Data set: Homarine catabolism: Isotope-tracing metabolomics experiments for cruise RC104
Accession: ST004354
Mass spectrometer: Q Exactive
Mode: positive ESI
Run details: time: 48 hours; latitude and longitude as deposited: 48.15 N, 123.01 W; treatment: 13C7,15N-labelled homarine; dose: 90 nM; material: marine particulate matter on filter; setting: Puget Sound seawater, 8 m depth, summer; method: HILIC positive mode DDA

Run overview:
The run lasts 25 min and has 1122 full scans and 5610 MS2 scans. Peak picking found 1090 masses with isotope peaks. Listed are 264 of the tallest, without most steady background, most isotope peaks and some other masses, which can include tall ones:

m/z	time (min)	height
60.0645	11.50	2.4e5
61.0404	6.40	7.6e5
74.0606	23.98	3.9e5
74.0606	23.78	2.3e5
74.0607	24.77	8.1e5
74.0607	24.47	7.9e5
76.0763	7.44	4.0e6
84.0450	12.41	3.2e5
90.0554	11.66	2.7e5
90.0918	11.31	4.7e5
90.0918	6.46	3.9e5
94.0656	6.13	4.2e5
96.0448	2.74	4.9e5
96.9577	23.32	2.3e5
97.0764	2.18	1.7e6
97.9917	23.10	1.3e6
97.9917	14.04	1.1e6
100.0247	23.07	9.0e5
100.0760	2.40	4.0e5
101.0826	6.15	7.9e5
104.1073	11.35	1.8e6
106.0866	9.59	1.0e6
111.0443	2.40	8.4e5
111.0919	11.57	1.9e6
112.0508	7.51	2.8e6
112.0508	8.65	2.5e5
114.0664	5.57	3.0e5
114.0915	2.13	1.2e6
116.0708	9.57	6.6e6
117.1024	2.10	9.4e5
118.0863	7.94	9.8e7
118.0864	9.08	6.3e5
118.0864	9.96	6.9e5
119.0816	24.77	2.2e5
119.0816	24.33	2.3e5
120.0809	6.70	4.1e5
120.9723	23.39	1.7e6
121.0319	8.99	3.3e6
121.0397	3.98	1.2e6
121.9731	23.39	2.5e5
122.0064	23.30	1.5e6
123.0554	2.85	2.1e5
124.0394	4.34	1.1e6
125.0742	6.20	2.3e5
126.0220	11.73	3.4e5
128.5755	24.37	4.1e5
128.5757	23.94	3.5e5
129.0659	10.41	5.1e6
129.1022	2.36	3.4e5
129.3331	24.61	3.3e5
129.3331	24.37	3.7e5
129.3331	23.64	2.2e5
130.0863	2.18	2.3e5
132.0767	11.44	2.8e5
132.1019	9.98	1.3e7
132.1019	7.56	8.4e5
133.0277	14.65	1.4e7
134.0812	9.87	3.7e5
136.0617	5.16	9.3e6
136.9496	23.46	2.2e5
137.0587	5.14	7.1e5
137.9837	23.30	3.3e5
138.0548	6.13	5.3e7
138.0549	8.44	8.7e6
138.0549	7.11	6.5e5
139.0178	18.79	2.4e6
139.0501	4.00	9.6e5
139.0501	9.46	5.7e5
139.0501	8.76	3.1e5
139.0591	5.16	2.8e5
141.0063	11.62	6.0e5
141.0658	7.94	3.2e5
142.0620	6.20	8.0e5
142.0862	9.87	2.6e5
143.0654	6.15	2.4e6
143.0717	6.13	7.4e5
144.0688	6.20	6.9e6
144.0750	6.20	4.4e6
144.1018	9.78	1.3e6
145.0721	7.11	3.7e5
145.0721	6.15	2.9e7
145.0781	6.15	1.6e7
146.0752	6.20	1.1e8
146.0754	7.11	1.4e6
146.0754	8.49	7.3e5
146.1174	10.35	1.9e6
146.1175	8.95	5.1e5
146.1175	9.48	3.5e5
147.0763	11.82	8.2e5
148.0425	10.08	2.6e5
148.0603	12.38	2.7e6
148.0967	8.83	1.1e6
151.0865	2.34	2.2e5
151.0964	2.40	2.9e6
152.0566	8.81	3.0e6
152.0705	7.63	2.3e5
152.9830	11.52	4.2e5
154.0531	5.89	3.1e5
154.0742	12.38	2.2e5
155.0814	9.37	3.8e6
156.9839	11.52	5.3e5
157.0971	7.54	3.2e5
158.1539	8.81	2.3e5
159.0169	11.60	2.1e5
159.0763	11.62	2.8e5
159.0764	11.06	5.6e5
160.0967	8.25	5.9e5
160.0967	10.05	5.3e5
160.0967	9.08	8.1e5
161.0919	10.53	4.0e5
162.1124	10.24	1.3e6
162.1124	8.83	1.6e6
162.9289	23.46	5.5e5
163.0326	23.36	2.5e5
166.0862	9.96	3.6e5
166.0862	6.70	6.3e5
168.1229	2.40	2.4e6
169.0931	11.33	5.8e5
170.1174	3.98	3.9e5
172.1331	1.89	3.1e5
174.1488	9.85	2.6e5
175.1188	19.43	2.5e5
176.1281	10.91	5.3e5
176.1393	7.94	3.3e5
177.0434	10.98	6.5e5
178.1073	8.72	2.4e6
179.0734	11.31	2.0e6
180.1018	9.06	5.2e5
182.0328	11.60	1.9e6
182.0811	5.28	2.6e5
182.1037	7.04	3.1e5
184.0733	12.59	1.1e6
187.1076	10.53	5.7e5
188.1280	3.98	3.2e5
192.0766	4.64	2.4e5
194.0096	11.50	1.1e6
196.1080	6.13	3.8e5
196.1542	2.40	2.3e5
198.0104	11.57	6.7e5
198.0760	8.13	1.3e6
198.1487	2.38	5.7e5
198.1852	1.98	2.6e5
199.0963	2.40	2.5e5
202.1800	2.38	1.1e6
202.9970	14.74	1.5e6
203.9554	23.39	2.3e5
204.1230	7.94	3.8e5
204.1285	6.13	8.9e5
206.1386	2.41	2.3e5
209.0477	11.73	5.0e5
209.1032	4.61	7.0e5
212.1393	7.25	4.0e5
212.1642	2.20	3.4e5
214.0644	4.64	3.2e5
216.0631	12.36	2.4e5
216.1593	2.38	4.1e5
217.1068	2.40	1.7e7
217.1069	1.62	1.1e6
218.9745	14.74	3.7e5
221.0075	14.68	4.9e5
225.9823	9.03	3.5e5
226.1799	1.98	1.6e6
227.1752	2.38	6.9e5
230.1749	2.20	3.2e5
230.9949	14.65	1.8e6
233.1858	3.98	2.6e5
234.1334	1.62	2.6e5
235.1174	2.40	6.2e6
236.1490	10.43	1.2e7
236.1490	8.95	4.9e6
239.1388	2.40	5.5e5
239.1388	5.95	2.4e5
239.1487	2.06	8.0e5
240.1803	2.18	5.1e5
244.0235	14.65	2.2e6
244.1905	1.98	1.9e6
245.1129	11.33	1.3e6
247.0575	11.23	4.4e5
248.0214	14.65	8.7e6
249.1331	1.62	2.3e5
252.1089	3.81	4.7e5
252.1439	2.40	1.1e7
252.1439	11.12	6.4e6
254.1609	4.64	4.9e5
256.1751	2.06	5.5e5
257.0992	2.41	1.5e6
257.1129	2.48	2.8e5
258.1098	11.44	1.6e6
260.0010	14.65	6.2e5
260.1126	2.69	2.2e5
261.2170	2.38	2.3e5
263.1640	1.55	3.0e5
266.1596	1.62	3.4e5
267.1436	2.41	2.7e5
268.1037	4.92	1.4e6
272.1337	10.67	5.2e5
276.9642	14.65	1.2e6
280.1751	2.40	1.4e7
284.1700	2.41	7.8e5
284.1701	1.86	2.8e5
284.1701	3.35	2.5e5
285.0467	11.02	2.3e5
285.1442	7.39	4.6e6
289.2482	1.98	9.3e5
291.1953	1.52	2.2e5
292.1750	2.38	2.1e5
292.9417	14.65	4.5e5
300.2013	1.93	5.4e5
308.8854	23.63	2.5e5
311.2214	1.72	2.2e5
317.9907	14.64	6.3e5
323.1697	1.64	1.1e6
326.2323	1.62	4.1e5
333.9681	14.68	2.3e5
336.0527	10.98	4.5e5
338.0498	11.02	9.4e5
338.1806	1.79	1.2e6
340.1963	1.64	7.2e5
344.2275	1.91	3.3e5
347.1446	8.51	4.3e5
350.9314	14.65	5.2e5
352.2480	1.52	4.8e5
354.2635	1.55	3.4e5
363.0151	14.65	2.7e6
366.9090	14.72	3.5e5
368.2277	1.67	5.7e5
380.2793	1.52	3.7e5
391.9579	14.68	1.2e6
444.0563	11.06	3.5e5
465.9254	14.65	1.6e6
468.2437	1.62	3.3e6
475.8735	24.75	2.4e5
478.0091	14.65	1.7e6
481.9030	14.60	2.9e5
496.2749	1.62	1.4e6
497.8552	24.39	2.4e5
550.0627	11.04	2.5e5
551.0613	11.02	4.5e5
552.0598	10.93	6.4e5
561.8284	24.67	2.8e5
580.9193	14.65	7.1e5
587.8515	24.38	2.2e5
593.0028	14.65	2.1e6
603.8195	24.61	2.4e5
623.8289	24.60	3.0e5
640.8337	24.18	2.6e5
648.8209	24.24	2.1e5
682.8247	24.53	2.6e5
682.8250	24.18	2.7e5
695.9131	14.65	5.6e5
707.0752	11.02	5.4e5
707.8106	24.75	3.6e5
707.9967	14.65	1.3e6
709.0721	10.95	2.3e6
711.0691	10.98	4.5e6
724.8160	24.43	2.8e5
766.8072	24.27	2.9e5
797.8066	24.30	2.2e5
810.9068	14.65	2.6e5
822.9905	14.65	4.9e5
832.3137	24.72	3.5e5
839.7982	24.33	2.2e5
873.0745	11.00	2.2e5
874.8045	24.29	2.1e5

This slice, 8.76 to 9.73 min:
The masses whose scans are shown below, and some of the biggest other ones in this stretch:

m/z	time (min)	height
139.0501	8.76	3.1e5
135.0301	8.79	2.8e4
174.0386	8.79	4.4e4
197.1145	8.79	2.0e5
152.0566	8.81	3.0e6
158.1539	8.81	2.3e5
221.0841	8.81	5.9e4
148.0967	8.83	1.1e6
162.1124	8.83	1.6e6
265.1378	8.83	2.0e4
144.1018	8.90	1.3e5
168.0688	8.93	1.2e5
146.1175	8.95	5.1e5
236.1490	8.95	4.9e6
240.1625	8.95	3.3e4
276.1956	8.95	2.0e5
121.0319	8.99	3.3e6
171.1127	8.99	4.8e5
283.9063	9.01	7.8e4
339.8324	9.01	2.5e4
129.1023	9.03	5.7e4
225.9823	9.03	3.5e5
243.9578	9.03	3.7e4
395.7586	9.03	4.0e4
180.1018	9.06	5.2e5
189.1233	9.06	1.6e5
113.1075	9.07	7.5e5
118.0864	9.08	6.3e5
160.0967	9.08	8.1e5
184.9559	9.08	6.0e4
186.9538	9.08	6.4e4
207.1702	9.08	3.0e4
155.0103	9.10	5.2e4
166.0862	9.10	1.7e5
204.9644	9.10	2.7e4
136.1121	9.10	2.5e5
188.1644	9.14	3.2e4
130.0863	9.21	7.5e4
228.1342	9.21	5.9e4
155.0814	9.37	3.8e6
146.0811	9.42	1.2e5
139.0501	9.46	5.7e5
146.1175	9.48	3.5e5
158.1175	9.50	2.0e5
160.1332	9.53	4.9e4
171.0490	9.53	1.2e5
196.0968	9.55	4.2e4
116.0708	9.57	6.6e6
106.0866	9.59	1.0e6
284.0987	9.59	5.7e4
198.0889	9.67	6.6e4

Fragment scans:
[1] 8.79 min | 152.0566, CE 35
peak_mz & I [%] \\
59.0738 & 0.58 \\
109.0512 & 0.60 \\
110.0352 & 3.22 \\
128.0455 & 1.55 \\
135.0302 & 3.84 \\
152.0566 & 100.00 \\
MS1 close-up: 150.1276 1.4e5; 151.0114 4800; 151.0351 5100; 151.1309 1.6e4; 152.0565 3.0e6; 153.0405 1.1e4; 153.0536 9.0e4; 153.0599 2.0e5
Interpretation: Composition C5H6N5O+; not identified further. (p = 1.00) Likely class: Imidazopyrimidines.

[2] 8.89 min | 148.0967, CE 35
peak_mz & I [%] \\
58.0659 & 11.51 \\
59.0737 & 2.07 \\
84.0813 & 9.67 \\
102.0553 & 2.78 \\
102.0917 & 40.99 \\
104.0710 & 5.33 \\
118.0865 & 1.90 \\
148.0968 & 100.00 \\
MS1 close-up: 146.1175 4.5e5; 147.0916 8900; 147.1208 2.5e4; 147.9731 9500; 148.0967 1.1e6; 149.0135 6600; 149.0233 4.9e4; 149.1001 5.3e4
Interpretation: Fragment formulas: 118.0865 C5H12NO2+, 104.0710 C4H10NO2+, 102.0917 C5H12NO+, 102.0553 C4H8NO2+, 84.0813 C5H10N+, 58.0659 C3H8N+. Composition C6H14NO3+; not identified further. (p = 1.00) Likely class: Carboxylic acids and derivatives.

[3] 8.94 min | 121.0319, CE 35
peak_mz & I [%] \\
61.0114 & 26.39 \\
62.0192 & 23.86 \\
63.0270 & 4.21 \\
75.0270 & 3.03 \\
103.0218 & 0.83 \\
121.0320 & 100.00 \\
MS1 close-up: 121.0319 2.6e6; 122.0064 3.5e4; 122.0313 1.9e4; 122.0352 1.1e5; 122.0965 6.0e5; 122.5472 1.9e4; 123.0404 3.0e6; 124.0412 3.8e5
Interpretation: Assigned product ions: 63.0270 C2H7S+, 61.0114 C2H5S+. Likely formula C4H8O2S ([M+H]+, ion C4H9O2S+). (p = 0.96)

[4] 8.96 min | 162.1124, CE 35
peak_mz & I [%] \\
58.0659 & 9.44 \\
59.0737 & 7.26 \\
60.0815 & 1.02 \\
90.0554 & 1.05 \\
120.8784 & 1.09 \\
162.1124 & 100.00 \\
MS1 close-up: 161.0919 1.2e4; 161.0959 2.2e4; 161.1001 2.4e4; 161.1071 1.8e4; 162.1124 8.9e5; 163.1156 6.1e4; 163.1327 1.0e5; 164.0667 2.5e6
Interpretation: Composition C7H16NO3+; not identified further. (p = 1.00)

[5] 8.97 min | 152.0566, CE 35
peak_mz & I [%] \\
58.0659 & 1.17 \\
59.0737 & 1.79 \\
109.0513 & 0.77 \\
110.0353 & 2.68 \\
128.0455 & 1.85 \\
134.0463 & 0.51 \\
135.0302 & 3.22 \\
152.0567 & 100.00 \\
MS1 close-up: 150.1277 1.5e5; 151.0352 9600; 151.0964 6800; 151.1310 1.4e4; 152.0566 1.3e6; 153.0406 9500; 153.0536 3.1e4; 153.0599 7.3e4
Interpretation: Level 2: guanine | C5H5N5O | [M+H]+ | N=c1nc(O)c2nc[nH]c2[nH]1. Belongs to Organoheterocyclic compounds > Imidazopyrimidines.

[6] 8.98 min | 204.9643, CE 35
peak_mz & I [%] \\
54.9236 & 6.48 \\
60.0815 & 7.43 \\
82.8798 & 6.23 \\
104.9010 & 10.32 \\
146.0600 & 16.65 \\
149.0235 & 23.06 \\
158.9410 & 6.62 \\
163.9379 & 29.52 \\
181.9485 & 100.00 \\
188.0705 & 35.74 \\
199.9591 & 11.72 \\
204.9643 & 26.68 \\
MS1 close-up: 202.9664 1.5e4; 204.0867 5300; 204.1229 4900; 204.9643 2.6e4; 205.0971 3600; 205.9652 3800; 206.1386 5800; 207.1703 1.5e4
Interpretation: Reads as inorganic or metal-containing ion. (p = 0.80)

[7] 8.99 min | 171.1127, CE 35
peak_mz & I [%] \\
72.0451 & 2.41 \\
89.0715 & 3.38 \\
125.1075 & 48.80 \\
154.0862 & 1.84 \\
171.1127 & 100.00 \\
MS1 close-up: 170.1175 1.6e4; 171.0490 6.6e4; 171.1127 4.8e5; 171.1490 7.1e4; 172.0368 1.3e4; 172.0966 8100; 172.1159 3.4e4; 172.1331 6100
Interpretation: Fragment formulas: 125.1075 C7H13N2+, 89.0715 C3H9N2O+, 72.0451 C3H6NO+. Likely formula C8H14N2O2 ([M+H]+, ion C8H15N2O2+). (p = 0.85) Likely class: Carboxylic acids and derivatives.

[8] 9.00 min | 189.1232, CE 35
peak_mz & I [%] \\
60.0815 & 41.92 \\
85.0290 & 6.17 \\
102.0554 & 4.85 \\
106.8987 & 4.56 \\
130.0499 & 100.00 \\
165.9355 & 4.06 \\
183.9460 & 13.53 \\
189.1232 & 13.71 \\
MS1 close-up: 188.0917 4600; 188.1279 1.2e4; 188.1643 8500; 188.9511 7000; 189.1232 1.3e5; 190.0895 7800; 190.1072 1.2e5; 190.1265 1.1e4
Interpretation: Fragments: 130.0499 C5H8NO3+, 102.0554 C4H8NO2+, 85.0290 C4H5O2+, 60.0815 C3H10N+. Composition C8H17N2O3+; not identified further. (p = 1.00)

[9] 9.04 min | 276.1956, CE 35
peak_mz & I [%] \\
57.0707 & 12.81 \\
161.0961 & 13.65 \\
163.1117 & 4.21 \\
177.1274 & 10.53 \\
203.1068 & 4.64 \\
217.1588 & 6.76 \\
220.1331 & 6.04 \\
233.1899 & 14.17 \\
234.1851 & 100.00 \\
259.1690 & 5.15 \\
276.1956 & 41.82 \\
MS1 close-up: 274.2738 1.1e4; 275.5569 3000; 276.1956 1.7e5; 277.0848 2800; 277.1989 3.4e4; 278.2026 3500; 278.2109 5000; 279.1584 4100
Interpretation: Composition C17H26NO2+; not identified further. (p = 0.93).
Structure candidates for C17H25NO2 [M+H]+, most likely first:
- CC(C)(C)c1cc(C2CC(=O)N2)cc(C(C)(C)C)c1O (in silico), p=10%
- 3-(3,5-ditert-butyl-2-hydroxyphenyl)prop-2-enamide, CC(C)(C)c1cc(C=CC(N)=O)c(O)c(C(C)(C)C)c1, p=3%
- none of these, p=87%

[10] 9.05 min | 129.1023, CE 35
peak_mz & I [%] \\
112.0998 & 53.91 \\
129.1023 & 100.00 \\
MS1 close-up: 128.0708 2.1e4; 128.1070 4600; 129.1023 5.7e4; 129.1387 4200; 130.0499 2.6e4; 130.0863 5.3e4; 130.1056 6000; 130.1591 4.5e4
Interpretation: Composition C6H13N2O+; not identified further. (p = 0.93)

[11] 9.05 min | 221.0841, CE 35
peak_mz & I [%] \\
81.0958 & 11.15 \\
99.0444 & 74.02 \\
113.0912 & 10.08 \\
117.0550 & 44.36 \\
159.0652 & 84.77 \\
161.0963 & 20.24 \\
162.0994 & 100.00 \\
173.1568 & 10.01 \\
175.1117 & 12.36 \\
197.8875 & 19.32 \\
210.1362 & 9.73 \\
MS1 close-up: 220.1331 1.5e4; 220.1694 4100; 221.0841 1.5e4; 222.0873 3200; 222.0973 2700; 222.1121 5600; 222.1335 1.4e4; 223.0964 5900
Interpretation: Ion formula probably C9H17O4S+. The call may need more than this one scan. (p = 0.81).
Structure candidates for C9H17O4S [M]+, most likely first:
- CC(=O)OC(CC[S+](C)C)CC(=O)O (in silico), p=6%
- CC(=O)OCC(C[S+](C)C)OC(C)=O (in silico), p=3%
- COC(=O)CC(C[S+](C)C)OC(C)=O (in silico), p=3%
- none of these, p=88%

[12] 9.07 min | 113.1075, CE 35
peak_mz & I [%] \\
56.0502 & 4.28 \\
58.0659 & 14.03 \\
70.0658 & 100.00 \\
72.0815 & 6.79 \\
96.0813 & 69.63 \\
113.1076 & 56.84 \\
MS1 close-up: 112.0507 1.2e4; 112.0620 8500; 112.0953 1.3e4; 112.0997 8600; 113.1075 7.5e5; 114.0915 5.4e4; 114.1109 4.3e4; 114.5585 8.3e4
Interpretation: Fragment formulas: 96.0813 C6H10N+, 70.0658 C4H8N+. Likely formula C6H12N2 ([M+H]+, ion C6H13N2+). (p = 0.96)

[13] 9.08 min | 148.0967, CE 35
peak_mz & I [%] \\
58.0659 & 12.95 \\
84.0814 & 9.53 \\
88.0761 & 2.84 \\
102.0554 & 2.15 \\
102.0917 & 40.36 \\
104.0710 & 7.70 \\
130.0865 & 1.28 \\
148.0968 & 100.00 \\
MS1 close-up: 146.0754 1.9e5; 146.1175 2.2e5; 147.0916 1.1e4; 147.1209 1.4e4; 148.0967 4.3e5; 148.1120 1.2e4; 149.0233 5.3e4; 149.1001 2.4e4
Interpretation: Composition C6H14NO3+; not identified further. (p = 1.00) Likely class: Carboxylic acids and derivatives.

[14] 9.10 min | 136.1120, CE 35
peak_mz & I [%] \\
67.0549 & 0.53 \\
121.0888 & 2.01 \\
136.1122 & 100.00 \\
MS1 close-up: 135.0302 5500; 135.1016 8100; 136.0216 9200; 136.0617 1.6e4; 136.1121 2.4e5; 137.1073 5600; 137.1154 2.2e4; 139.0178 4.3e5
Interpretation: Composition C9H14N+; not identified further. (p = 1.00)

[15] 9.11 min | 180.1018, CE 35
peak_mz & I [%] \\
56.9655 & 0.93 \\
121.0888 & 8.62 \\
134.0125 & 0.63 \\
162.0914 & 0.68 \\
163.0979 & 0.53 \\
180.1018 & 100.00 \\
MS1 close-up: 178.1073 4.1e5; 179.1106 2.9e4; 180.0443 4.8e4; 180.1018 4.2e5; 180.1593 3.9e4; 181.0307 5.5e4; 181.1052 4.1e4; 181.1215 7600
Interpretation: Composition C10H14NO2+; not identified further. (p = 0.99).
Structure candidates for C10H13NO2 [M+H]+, most likely first:
- Sulcatin, Cc1cc[n+](C)cc1CCC(=O)[O-], p=13%
- 3-(2,6-dimethyl-4-pyridinyl)propanoic acid, Cc1cc(CCC(=O)O)cc(C)n1, p=5%
- none of these, p=82%

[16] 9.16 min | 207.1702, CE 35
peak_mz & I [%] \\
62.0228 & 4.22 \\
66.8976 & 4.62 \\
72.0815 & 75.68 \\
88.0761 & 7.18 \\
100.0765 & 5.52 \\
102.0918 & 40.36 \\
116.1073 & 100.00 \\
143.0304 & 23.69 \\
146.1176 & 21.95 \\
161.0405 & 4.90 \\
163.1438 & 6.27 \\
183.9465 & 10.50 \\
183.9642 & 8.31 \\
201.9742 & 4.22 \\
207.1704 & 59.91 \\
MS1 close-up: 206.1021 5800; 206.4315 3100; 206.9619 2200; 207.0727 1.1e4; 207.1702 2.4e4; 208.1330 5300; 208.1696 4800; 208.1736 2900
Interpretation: Composition C9H23N2O3+; not identified further. (p = 0.93) Likely class: Organonitrogen compounds.

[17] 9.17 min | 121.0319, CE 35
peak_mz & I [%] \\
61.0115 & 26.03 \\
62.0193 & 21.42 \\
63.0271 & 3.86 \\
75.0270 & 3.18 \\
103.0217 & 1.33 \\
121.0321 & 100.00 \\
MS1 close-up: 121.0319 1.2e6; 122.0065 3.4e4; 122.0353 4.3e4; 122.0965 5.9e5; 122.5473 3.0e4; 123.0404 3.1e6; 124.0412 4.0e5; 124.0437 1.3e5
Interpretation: Assigned ions: 63.0271 C2H7S+, 61.0115 C2H5S+. Likely formula C4H8O2S ([M+H]+, ion C4H9O2S+). (p = 0.96) Likely class: Carboxylic acids and derivatives.

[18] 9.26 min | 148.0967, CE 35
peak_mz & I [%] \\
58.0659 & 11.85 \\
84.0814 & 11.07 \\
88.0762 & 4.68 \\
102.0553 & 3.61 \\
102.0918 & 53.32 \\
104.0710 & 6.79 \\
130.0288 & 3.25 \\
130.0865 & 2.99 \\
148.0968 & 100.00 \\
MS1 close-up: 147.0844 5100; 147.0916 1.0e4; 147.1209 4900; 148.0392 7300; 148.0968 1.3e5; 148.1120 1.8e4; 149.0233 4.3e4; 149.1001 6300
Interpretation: Fragments: 104.0710 C4H10NO2+, 102.0918 C5H12NO+, 102.0553 C4H8NO2+, 88.0762 C4H10NO+, 84.0814 C5H10N+, 58.0659 C3H8N+. Composition C6H14NO3+; not identified further. (p = 1.00)

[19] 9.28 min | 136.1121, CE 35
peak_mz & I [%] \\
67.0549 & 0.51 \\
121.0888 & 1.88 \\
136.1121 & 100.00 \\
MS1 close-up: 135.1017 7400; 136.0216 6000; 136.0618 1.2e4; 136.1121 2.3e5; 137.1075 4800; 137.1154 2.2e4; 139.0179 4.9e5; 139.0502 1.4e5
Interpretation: Composition C9H14N+; not identified further. (p = 1.00)

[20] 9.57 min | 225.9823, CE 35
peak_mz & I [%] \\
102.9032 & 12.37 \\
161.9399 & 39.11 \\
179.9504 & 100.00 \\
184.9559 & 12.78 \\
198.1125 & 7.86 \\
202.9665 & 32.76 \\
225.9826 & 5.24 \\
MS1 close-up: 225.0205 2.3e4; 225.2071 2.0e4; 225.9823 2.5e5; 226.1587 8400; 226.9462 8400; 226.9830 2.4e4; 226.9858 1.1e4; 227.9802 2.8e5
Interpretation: Reads as inorganic or metal-containing ion. (p = 0.80)

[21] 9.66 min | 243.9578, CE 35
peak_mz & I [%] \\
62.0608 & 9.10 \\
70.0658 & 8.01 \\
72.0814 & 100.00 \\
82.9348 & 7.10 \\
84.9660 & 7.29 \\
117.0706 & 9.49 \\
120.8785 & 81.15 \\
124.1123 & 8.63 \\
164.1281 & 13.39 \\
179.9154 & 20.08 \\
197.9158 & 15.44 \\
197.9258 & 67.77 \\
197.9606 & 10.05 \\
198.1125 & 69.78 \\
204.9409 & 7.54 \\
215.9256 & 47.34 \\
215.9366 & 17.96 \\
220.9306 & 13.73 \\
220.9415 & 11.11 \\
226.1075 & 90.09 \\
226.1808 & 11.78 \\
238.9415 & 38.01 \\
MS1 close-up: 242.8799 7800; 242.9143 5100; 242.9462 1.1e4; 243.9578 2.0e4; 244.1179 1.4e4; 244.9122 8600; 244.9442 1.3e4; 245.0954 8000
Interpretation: Reads as inorganic or metal-containing ion. (p = 0.80) The spectrum may be mixed.

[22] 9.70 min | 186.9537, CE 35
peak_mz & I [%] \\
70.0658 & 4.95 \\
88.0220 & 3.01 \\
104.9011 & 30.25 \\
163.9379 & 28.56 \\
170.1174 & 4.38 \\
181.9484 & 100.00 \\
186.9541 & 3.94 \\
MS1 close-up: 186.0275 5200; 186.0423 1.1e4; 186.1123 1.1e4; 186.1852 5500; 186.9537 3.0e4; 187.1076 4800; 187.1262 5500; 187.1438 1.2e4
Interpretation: Reads as inorganic or metal-containing ion. (p = 0.80)

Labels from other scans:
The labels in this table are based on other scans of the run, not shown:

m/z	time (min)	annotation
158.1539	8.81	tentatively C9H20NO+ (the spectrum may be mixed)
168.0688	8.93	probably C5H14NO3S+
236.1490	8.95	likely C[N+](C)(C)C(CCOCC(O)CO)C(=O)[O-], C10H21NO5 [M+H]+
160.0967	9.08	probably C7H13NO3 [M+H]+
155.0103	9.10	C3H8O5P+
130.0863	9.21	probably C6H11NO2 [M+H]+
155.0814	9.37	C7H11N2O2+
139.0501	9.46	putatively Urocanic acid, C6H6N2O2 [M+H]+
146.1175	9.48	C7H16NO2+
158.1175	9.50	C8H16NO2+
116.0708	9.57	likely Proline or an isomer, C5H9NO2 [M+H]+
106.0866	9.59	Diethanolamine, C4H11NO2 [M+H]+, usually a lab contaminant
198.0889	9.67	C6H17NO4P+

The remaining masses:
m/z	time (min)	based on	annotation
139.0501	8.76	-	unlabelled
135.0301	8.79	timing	probably [M+H-NH3]+ of the molecule that gives 152.0566 (putatively guanine)
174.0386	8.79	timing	probably [M+Na]+ of the molecule that gives 152.0566 (putatively guanine)
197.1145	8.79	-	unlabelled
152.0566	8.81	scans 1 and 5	putatively guanine, C5H5N5O [M+H]+
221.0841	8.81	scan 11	tentatively C9H17O4S+
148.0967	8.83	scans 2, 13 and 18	C6H14NO3+
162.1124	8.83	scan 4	C7H16NO3+
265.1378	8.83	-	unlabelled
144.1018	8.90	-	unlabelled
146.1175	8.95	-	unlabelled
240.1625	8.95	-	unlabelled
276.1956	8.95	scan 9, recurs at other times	C17H26NO2+ (perhaps background, or a peak's tail)
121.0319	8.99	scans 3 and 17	probably C4H8O2S [M+H]+
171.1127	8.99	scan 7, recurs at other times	probably C8H14N2O2 [M+H]+ (perhaps background, or a peak's tail)
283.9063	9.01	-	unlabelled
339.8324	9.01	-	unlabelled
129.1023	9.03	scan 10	C6H13N2O+
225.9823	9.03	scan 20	probably an inorganic or metal-containing ion
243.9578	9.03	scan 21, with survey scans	probably an isotope peak of 241.9598
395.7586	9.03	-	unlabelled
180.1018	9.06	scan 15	C10H14NO2+
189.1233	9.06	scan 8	C8H17N2O3+
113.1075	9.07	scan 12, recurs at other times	probably C6H12N2 [M+H]+ (perhaps background, or a peak's tail)
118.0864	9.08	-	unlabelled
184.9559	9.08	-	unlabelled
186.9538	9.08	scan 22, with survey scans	probably an isotope peak of 184.9559
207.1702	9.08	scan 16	C9H23N2O3+
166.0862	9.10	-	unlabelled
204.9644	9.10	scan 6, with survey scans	probably an isotope peak of 202.9664
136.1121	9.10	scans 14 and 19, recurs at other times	C9H14N+ (perhaps background, or a peak's tail)
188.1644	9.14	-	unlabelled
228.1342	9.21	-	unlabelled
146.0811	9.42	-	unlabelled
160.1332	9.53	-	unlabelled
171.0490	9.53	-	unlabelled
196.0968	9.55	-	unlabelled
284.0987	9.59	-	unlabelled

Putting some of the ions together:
- At 8.81 min, 3 masses probably come from one molecule, putatively guanine (C5H5N5O): 152.0566 [M+H]+, 174.0386 [M+Na]+ and 135.0301 [M+H-NH3]+.